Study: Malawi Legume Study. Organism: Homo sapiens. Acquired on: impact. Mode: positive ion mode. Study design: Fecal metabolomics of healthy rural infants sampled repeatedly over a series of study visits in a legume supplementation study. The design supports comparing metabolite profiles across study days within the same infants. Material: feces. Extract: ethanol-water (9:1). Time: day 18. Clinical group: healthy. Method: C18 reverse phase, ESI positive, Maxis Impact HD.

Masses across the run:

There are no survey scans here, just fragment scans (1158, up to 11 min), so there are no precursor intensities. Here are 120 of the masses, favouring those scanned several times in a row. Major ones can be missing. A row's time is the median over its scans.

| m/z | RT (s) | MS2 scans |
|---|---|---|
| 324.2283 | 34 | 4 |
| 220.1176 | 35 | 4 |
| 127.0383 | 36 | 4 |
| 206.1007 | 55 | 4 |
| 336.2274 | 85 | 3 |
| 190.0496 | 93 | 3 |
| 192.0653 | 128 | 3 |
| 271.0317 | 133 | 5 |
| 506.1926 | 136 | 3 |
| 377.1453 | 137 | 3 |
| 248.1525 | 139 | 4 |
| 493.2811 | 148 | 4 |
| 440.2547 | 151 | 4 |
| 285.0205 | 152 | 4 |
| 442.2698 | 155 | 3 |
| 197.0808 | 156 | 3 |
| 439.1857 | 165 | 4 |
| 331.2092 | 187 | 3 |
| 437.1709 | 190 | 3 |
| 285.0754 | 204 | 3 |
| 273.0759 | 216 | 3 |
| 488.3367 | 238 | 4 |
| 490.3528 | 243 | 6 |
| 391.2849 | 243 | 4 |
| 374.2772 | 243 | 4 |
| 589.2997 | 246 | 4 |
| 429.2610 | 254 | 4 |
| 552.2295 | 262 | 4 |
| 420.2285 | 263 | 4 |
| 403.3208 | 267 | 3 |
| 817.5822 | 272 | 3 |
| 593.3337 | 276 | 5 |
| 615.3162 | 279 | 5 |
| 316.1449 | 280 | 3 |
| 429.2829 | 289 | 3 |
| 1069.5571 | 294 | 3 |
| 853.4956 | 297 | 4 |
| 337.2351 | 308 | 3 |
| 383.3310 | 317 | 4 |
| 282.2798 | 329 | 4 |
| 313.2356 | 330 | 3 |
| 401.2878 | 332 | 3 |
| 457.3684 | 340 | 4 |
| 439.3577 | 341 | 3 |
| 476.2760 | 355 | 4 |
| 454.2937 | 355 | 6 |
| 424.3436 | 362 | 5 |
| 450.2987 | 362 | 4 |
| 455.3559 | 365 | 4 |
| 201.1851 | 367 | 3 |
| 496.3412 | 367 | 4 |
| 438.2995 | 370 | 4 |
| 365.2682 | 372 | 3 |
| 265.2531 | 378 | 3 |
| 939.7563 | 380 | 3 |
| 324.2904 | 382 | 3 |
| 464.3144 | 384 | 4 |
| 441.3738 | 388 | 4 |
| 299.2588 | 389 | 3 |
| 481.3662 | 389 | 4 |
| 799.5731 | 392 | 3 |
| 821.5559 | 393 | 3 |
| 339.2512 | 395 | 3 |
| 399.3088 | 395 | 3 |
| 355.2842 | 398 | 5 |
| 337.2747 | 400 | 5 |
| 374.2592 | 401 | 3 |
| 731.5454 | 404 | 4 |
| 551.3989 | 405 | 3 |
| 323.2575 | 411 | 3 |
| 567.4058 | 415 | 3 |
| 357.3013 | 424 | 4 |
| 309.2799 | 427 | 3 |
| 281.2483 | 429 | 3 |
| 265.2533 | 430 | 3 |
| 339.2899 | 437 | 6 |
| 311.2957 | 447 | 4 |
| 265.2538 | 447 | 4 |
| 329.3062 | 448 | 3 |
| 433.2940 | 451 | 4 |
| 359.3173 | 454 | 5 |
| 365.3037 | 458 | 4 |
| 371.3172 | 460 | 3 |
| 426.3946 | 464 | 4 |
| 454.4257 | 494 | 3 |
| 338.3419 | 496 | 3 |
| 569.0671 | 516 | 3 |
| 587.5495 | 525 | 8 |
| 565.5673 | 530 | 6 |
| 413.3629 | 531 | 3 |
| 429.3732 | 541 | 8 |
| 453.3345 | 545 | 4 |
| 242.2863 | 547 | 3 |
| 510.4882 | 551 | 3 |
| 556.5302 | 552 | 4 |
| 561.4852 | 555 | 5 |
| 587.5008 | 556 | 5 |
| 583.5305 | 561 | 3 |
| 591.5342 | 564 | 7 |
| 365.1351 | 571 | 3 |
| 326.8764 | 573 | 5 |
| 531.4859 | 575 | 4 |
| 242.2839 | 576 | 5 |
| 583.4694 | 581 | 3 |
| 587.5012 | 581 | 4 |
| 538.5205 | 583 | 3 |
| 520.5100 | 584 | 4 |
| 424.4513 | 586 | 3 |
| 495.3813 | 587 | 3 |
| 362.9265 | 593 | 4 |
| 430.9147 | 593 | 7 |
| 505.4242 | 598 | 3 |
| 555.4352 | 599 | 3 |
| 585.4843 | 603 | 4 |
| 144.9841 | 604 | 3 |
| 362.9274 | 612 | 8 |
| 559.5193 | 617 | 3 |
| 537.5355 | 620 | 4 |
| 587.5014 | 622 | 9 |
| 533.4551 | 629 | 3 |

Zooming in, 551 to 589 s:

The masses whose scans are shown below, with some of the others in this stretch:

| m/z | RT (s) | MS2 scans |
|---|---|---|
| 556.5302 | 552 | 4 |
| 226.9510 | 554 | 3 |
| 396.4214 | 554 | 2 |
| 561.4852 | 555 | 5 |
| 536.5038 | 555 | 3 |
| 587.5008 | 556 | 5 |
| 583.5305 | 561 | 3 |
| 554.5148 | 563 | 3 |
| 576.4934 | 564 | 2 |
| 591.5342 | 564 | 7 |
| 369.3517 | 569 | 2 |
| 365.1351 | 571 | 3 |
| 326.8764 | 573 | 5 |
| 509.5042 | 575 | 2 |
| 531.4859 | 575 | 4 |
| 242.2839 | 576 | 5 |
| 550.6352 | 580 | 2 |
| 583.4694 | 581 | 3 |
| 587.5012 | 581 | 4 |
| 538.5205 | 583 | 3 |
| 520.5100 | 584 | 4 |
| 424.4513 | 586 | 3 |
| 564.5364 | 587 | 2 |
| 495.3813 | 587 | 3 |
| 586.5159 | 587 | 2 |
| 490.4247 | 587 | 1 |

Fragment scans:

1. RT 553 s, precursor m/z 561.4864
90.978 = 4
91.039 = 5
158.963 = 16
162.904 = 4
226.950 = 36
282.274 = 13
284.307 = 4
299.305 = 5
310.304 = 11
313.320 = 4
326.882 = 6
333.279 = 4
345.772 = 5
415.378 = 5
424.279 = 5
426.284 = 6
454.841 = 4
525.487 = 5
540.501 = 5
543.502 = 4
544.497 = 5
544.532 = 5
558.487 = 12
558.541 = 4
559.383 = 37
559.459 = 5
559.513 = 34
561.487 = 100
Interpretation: Ion formula probably C34H66NaO4+. This ion alone may not settle the call.

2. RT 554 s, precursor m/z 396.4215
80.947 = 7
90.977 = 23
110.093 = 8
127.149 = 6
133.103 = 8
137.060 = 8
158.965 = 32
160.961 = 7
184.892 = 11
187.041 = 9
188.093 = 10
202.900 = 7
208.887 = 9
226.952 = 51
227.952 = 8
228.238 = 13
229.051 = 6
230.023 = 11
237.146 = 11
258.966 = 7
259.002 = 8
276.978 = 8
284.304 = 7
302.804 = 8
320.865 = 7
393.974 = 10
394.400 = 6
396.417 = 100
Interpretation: Ion formula probably C26H54NO+. This scan alone may not settle the call. Some main peaks are unassigned, so the spectrum may be mixed.

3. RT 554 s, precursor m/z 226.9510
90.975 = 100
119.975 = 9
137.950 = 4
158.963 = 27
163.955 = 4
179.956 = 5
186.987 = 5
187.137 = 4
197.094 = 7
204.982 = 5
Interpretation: Likely salt cluster ion. This scan alone may not settle the call.

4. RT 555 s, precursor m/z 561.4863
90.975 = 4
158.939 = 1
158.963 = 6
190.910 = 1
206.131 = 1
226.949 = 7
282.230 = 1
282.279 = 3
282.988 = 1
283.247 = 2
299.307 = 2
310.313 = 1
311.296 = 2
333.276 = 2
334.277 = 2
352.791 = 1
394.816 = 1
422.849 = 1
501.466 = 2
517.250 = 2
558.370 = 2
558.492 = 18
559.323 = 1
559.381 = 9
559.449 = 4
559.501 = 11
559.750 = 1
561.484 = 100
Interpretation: Ion formula C34H66NaO4+; adduct and structure open. This ion alone may not settle the call.

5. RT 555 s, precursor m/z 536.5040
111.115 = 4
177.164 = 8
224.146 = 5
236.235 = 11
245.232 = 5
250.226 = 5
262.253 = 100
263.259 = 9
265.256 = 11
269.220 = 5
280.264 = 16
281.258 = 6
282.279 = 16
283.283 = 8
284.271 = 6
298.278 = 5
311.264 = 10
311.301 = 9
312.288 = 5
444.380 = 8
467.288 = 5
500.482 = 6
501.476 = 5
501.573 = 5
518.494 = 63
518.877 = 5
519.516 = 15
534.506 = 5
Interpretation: Ion C34H66NO3+, likely [M+H]+ of C34H65NO3; structure open.
Peaks: m/z 177.164 C13H21+; m/z 236.235 C16H30N+; m/z 262.253 C18H32N+; m/z 280.264 C18H34NO+; m/z 282.279 C18H36NO+; m/z 312.288 C19H38NO2+; m/z 500.482 C34H62NO+ loss of 2 H2O; m/z 518.494 C34H64NO2+ loss of H2O

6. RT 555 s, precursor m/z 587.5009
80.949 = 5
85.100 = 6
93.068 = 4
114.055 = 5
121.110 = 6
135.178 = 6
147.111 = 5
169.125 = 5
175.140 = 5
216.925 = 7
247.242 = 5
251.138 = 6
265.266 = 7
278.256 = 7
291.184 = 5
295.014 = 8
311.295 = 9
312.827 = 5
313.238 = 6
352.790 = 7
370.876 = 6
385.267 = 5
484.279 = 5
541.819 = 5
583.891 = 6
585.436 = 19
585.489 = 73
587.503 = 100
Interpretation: Ion formula probably C36H68NaO4+. This scan alone may not settle the call.

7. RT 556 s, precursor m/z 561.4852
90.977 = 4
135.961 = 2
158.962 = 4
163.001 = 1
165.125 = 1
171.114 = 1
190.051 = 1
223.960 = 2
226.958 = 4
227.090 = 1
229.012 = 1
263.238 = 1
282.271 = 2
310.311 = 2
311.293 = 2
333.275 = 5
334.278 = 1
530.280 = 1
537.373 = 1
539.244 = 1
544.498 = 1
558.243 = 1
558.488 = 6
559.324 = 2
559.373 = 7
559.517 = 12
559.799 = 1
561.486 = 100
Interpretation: Ion formula probably C34H66NaO4+. This ion alone may not settle the call.

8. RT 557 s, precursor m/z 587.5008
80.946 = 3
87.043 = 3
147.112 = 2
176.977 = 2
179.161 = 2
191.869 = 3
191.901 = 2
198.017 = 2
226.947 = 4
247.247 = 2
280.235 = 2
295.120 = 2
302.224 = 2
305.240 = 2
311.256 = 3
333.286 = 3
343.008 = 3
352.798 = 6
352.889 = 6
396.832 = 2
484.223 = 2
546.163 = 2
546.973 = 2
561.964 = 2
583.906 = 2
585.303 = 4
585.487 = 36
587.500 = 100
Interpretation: Ion formula probably C36H68NaO4+. This scan alone may not settle the call.

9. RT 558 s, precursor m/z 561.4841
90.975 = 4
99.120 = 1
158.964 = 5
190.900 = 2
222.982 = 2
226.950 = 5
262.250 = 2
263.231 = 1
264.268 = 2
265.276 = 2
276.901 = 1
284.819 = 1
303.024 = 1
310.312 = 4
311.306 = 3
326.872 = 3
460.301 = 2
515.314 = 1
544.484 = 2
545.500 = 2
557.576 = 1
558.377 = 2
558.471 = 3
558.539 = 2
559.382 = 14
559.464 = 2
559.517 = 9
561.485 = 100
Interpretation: Ion formula probably C34H66NaO4+. This ion alone may not settle the call.

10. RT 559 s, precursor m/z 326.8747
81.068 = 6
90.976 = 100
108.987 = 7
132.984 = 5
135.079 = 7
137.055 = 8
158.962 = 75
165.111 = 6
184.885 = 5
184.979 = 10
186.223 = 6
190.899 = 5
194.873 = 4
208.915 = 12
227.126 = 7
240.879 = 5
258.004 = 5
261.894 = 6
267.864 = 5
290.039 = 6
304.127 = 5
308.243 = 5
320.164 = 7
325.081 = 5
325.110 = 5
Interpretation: Likely salt cluster ion: C2H6O6Cl2Na4K+.

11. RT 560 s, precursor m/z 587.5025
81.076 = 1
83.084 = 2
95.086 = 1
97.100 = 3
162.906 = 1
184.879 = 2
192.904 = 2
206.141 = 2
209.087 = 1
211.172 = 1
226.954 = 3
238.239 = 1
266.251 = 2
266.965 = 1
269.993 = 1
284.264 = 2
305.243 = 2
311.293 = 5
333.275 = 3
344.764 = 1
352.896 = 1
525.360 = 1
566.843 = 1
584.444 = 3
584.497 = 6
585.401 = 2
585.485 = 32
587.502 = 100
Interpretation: Ion formula probably C36H68NaO4+. This scan alone may not settle the call.

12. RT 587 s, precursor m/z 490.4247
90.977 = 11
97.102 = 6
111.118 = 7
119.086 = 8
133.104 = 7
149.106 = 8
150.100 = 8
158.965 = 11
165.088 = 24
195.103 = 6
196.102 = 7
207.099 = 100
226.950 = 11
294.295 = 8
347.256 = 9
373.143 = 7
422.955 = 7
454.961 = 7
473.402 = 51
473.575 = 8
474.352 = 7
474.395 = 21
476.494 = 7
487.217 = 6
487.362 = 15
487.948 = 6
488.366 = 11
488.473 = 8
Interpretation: Ion formula probably C31H56NO3+. Some main peaks are unassigned, so the spectrum may be mixed.

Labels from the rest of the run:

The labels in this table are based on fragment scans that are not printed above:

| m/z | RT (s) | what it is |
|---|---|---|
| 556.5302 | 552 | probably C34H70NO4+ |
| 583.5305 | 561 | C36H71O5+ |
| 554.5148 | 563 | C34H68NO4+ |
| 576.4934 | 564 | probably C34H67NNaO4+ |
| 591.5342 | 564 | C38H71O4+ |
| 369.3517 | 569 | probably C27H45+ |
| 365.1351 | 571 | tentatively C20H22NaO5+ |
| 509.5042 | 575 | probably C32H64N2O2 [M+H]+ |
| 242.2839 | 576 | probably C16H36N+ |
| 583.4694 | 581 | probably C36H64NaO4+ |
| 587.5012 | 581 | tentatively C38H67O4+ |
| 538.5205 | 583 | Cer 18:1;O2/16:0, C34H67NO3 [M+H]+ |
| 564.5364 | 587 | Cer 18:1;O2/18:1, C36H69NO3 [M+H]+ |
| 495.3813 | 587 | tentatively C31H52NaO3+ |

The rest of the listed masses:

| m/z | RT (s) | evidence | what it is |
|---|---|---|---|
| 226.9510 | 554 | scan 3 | probably a salt cluster ion |
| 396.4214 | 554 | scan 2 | tentatively C26H54NO+ (the spectrum may be mixed) |
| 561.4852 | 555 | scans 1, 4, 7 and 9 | tentatively C34H66NaO4+ |
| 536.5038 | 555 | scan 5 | probably C34H65NO3 [M+H]+ |
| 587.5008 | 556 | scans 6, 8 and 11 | tentatively C36H68NaO4+ |
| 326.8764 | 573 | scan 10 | probably a salt cluster ion |
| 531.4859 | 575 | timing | probably [M+Na]+ of the molecule that gives 509.5042 (C32H64N2O2) |
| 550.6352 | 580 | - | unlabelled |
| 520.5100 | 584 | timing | probably [M+H-H2O]+ of the molecule that gives 538.5205 (Cer 18:1;O2/16:0) |
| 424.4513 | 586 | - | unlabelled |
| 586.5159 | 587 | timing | probably [M+Na]+ of the molecule that gives 564.5364 (Cer 18:1;O2/18:1) |
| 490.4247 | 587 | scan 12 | tentatively C31H56NO3+ (the spectrum may be mixed) |

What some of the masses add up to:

- At 575 s, 2 masses probably come from one molecule, C32H64N2O2: 509.5042 [M+H]+ and 531.4859 [M+Na]+.
- At 583 s, 2 masses probably come from one molecule, Cer 18:1;O2/16:0 (C34H67NO3): 538.5205 [M+H]+ and 520.5100 [M+H-H2O]+.
- At 587 s, 2 masses probably come from one molecule, Cer 18:1;O2/18:1 (C36H69NO3): 564.5364 [M+H]+ and 586.5159 [M+Na]+.